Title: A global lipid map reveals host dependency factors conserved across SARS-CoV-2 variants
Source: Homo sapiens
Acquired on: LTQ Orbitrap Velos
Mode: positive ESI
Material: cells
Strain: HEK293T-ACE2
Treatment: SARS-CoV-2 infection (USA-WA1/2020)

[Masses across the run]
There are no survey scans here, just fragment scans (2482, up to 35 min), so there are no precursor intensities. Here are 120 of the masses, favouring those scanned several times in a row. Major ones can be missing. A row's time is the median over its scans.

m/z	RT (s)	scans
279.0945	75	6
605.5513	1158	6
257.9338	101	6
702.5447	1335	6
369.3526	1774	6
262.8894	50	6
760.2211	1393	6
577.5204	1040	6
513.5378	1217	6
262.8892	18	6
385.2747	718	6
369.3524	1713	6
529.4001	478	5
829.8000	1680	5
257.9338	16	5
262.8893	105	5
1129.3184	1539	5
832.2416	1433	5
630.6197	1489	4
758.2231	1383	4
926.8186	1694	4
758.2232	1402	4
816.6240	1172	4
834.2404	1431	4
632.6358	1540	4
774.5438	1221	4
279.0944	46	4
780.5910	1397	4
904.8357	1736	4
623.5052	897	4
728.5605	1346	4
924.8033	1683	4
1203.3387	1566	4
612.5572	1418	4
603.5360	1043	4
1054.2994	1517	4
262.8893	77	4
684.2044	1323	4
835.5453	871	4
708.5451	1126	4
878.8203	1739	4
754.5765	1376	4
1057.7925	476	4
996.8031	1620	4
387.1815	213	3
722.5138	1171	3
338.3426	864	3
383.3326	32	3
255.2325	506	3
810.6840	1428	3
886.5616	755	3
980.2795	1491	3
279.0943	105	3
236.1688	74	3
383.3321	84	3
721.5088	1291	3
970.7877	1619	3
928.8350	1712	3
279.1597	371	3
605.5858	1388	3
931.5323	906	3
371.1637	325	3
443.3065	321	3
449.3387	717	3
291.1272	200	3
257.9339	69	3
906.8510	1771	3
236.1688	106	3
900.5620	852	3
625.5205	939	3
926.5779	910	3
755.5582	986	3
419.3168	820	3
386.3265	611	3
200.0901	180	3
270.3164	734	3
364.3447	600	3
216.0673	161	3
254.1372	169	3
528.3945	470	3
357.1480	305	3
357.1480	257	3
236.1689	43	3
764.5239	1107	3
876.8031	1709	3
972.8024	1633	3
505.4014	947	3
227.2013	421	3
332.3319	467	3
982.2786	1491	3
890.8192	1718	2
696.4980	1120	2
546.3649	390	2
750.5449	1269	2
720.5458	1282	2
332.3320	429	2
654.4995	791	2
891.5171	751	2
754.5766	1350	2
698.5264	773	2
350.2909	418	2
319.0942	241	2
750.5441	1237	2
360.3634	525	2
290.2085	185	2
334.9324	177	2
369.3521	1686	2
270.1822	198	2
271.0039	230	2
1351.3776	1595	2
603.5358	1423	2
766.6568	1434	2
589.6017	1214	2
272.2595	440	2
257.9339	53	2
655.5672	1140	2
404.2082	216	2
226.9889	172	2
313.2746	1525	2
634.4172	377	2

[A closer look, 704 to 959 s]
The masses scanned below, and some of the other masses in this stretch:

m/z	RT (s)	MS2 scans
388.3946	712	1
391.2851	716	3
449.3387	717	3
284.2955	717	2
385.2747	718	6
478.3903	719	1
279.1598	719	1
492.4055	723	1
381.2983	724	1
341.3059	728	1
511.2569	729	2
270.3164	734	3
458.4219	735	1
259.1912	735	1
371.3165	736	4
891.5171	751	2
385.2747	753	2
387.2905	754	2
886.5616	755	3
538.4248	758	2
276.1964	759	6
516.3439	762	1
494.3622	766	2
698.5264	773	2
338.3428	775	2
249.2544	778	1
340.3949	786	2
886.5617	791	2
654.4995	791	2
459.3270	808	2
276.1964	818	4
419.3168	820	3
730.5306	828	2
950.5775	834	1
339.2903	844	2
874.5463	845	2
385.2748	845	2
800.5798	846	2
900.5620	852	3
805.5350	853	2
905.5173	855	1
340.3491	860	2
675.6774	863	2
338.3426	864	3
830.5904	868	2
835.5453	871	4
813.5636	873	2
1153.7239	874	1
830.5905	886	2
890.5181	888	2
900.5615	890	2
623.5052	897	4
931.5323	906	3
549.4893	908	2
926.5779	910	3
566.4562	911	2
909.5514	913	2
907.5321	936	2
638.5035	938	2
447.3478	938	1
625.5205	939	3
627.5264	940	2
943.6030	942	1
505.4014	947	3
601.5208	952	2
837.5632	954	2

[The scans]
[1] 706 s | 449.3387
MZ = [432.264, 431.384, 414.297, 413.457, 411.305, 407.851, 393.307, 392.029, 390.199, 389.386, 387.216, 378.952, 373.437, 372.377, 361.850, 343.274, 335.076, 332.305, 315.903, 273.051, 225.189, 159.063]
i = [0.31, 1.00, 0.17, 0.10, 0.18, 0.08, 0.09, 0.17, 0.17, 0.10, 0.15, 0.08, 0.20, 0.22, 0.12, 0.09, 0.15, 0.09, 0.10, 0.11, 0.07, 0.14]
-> Best ion formula, uncertain: C26H45N2O4+. This scan alone may not settle the call. Some main peaks are unassigned, so the spectrum may be mixed.

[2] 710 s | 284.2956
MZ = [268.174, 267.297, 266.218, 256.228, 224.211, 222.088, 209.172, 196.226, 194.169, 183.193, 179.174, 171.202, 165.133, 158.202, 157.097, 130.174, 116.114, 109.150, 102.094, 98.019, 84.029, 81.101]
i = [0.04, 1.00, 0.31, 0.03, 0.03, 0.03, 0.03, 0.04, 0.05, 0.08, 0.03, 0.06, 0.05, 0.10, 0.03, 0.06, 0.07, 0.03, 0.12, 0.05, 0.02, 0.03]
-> Best ion formula, uncertain: C18H38NO+. Some main peaks are unassigned, so the spectrum may be mixed.

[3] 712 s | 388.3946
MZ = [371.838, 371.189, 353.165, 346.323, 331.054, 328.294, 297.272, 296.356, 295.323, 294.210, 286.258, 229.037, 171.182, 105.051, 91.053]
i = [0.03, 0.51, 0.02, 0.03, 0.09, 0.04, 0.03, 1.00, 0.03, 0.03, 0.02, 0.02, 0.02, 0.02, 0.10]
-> Best ion formula, uncertain: C27H50N+. Some main peaks are unassigned, so the spectrum may be mixed.

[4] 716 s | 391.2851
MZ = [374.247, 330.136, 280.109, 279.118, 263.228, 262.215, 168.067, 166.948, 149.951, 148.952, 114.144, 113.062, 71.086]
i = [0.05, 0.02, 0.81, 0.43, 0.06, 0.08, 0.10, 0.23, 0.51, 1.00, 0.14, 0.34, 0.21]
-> The ion is C24H39O4+. This scan alone may not settle the call. Some main peaks are unassigned, so the spectrum may be mixed.

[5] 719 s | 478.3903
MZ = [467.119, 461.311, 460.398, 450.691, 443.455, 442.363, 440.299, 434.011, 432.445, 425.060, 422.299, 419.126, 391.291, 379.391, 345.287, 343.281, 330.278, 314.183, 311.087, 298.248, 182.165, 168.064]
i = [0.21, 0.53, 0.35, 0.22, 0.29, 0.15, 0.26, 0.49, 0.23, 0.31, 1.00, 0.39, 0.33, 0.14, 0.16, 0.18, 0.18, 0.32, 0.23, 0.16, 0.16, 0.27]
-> Best ion formula, uncertain: C29H52NO4+. Some main peaks are unassigned, so the spectrum may be mixed.

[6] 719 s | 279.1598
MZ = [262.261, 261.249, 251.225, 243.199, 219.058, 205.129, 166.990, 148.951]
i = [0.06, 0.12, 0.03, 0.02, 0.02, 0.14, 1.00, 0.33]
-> The ion is C16H23O4+. This scan alone may not settle the call. Some main peaks are unassigned, so the spectrum may be mixed.

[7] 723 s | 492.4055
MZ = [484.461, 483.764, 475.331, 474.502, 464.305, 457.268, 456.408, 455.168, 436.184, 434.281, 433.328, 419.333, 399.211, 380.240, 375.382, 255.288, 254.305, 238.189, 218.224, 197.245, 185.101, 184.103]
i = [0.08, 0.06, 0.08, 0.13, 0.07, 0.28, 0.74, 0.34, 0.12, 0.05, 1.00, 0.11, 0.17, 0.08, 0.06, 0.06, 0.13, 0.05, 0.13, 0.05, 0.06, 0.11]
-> Best ion formula, uncertain: C30H54NO4+. This scan alone may not settle the call.

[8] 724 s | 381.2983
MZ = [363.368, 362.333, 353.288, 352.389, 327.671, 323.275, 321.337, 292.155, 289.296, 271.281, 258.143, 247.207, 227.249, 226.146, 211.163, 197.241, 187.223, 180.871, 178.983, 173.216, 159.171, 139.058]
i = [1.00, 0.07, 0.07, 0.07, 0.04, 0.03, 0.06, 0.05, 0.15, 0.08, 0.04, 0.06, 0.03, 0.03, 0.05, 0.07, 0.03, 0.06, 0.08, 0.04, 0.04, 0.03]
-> The ion is C21H42NaO4+. This ion alone may not settle the call. Some main peaks are unassigned, so the spectrum may be mixed.

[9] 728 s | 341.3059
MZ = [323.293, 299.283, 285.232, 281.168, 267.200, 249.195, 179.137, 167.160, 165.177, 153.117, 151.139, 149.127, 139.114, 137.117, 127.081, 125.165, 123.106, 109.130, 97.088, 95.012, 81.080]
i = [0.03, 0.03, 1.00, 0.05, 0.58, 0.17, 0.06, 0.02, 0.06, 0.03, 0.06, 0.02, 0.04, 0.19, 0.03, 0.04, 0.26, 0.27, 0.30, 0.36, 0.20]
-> The ion is C21H41O3+. This scan alone may not settle the call. Some main peaks are unassigned, so the spectrum may be mixed.

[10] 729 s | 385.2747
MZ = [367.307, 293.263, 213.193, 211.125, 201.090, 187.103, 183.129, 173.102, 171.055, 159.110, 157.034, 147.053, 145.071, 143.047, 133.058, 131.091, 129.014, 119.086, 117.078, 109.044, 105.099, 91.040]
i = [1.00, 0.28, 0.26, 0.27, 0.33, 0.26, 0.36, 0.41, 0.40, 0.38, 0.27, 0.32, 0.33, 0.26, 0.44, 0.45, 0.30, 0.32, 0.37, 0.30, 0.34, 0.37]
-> The ion is C25H37O3+. This scan alone may not settle the call. Some main peaks are unassigned, so the spectrum may be mixed.

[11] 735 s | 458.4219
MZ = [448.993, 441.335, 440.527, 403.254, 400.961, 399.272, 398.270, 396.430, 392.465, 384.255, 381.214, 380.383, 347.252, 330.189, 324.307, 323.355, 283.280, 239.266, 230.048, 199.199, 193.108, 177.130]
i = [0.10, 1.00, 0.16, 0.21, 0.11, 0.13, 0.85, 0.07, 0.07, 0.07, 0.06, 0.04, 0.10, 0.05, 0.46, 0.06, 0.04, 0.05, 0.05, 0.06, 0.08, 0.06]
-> Best ion formula, uncertain: C27H56NO4+. This scan alone may not settle the call. Some main peaks are unassigned, so the spectrum may be mixed.

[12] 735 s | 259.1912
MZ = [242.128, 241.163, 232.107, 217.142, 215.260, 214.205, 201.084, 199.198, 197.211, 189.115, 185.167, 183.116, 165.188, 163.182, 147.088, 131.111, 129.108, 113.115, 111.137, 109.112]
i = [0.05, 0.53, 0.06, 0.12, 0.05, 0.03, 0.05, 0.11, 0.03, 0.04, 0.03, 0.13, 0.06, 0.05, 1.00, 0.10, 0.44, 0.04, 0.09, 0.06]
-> Best ion formula, uncertain: C14H27O4+. This scan alone may not settle the call. Some main peaks are unassigned, so the spectrum may be mixed.

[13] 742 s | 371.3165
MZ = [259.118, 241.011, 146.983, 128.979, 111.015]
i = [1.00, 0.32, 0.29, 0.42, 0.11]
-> The ion is C22H43O4+. This scan alone may not settle the call. Some main peaks are unassigned, so the spectrum may be mixed.

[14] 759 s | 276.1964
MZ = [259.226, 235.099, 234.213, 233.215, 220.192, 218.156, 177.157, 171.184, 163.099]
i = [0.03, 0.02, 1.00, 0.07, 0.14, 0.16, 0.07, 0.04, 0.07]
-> The ion is C17H26NO2+. This scan alone may not settle the call. Some main peaks are unassigned, so the spectrum may be mixed.

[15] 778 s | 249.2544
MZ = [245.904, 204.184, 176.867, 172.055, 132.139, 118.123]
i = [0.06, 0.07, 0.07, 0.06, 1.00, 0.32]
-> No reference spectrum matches. No confident formula. By mass alone: 132.139 C7H18NO+, 118.123 C6H16NO+.

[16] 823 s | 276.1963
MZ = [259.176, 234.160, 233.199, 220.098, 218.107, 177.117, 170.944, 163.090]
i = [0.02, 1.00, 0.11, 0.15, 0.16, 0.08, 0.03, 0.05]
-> The ion is C17H26NO2+. This scan alone may not settle the call.

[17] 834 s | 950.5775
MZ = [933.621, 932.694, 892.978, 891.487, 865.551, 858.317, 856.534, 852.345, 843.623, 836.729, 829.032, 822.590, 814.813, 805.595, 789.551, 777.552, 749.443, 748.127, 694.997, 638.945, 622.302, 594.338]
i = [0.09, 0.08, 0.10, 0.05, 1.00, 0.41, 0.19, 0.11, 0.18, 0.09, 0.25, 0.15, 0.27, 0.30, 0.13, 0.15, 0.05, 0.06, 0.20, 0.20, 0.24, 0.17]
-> Best ion formula, uncertain: C51H85NO13P+.

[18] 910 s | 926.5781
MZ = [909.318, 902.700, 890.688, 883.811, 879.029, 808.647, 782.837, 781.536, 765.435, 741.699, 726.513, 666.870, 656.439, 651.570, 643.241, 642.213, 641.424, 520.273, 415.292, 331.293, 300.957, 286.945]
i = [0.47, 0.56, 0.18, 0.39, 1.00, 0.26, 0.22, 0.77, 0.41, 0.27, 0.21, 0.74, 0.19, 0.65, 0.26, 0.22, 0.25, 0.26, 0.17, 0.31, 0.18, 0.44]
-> Best ion formula, uncertain: C49H85NO13P+. Some main peaks are unassigned, so the spectrum may be mixed.

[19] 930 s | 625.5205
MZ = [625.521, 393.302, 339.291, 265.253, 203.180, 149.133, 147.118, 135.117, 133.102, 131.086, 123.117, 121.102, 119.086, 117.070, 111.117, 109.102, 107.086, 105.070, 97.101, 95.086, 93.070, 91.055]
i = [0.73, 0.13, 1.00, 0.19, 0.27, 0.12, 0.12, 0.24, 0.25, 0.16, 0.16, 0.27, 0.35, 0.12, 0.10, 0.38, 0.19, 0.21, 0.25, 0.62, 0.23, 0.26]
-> Best ion formula, uncertain: C41H69O4+.

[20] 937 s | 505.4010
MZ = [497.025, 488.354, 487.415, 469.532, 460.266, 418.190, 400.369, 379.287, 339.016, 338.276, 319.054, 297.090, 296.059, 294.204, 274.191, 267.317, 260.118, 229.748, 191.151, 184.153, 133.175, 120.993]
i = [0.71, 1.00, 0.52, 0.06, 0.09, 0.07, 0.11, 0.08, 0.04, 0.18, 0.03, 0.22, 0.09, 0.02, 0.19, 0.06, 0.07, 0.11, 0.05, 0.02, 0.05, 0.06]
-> Best ion formula, uncertain: C30H53N2O4+. This scan alone may not settle the call. Some main peaks are unassigned, so the spectrum may be mixed.

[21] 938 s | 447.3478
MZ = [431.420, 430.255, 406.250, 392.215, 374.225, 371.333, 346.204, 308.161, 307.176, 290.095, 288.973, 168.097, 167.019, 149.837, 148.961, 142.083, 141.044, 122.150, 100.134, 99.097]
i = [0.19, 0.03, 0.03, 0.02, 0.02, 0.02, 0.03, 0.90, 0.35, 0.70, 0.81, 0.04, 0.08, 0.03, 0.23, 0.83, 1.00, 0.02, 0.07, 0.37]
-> Best ion formula, uncertain: C28H47O4+. This scan alone may not settle the call. Some main peaks are unassigned, so the spectrum may be mixed.

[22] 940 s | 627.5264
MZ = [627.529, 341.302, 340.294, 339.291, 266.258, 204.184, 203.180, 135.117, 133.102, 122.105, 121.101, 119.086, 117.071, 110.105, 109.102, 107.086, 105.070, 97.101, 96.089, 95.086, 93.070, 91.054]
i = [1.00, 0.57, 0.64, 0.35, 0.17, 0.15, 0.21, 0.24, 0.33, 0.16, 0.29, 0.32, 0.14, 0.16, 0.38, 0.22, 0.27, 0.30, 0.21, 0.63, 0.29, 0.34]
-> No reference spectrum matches. No confident formula. By mass alone: 133.102 C10H13+, 119.086 C9H11+, 109.102 C8H13+, 95.086 C7H11+, 91.054 C7H7+. Possible markers: 91.054 (benzyl or tropylium).

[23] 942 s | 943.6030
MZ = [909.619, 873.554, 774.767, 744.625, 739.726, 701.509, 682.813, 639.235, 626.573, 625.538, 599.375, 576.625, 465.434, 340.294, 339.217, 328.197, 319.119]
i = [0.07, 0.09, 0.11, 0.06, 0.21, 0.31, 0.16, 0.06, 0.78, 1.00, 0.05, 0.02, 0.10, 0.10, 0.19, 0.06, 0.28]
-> Best ion formula, uncertain: C49H88N2O13P+. This ion alone may not settle the call.

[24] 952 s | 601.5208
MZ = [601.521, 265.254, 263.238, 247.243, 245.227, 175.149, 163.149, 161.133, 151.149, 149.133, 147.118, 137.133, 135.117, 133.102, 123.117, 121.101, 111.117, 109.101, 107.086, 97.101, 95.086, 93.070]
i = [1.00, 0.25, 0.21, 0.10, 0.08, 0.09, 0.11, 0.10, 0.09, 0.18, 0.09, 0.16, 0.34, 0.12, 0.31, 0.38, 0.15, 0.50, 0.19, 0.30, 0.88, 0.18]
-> Likely formula C39H70O5 ([M+H-H2O]+, ion C39H69O4+).

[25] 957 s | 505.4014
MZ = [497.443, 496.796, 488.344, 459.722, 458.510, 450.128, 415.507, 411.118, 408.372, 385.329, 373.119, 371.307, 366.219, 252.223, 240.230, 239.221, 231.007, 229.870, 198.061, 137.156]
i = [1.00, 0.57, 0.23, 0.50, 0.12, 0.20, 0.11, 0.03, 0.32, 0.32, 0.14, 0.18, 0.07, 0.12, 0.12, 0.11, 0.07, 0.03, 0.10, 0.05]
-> Best ion formula, uncertain: C30H53N2O4+. This scan alone may not settle the call. Some main peaks are unassigned, so the spectrum may be mixed.

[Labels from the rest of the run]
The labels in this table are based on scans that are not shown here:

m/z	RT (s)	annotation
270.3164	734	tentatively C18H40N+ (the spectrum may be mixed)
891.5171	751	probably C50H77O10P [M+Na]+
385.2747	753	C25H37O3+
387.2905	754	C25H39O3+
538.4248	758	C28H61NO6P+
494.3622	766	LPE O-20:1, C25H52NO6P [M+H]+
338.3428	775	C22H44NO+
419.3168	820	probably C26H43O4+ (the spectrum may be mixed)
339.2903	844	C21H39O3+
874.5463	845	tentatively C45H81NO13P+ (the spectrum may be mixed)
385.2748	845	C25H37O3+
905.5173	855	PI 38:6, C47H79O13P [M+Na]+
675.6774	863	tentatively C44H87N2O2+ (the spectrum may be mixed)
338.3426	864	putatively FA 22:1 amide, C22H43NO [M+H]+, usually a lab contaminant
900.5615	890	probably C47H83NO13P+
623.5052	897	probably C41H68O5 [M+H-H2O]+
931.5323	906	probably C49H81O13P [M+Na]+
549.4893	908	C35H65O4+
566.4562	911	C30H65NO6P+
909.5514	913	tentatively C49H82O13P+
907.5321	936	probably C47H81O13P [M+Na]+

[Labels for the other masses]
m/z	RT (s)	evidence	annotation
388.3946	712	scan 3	tentatively C27H50N+ (the spectrum may be mixed)
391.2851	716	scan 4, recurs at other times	probably C24H39O4+ (the spectrum may be mixed) (perhaps background, or a peak's tail)
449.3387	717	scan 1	tentatively C26H45N2O4+ (the spectrum may be mixed)
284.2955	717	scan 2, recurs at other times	tentatively C18H38NO+ (the spectrum may be mixed) (perhaps background, or a peak's tail)
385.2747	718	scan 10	probably C25H37O3+ (the spectrum may be mixed)
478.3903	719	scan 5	tentatively C29H52NO4+ (the spectrum may be mixed)
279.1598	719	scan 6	probably C16H23O4+ (the spectrum may be mixed)
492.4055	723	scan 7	tentatively C30H54NO4+
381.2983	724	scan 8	probably C21H42NaO4+ (the spectrum may be mixed)
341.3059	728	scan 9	probably C21H41O3+ (the spectrum may be mixed)
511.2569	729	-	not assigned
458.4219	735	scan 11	tentatively C27H56NO4+ (the spectrum may be mixed)
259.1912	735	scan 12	tentatively C14H27O4+ (the spectrum may be mixed)
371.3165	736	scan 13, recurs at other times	probably C22H43O4+ (the spectrum may be mixed) (perhaps background, or a peak's tail)
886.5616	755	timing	probably [M+NH4]+ of the molecule that gives 891.5171 (C50H77O10P)
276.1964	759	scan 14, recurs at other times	probably C17H26NO2+ (the spectrum may be mixed) (perhaps background, or a peak's tail)
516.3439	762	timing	probably [M+Na]+ of the molecule that gives 494.3622 (LPE O-20:1)
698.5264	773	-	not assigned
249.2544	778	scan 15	not assigned
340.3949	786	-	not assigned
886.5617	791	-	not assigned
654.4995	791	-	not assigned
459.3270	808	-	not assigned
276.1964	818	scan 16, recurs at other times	probably C17H26NO2+ (perhaps background, or a peak's tail)
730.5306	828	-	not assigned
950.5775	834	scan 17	tentatively C51H85NO13P+
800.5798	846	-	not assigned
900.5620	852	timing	probably [M+NH4]+ of the molecule that gives 905.5173 (PI 38:6)
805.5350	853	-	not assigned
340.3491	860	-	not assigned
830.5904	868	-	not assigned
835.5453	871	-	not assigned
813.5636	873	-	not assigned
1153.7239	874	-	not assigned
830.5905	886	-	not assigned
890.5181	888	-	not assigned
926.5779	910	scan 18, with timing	probably [M+NH4]+ of the molecule that gives 931.5323 (C49H81O13P)
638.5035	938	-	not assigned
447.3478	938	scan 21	tentatively C28H47O4+ (the spectrum may be mixed)
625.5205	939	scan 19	tentatively C41H69O4+
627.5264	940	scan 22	not assigned
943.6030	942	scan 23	tentatively C49H88N2O13P+
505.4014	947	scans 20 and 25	tentatively C30H53N2O4+ (the spectrum may be mixed)
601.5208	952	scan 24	probably C39H70O5 [M+H-H2O]+
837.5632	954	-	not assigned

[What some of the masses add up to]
- At 751 s, 2 masses probably come from one molecule, C50H77O10P: 891.5171 [M+Na]+ and 886.5616 [M+NH4]+.
- At 766 s, 2 masses probably come from one molecule, LPE O-20:1 (C25H52NO6P): 494.3622 [M+H]+ and 516.3439 [M+Na]+.
- At 855 s, 2 masses probably come from one molecule, PI 38:6 (C47H79O13P): 905.5173 [M+Na]+ and 900.5620 [M+NH4]+.
- At 906 s, 2 masses probably come from one molecule, C49H81O13P: 931.5323 [M+Na]+ and 926.5779 [M+NH4]+.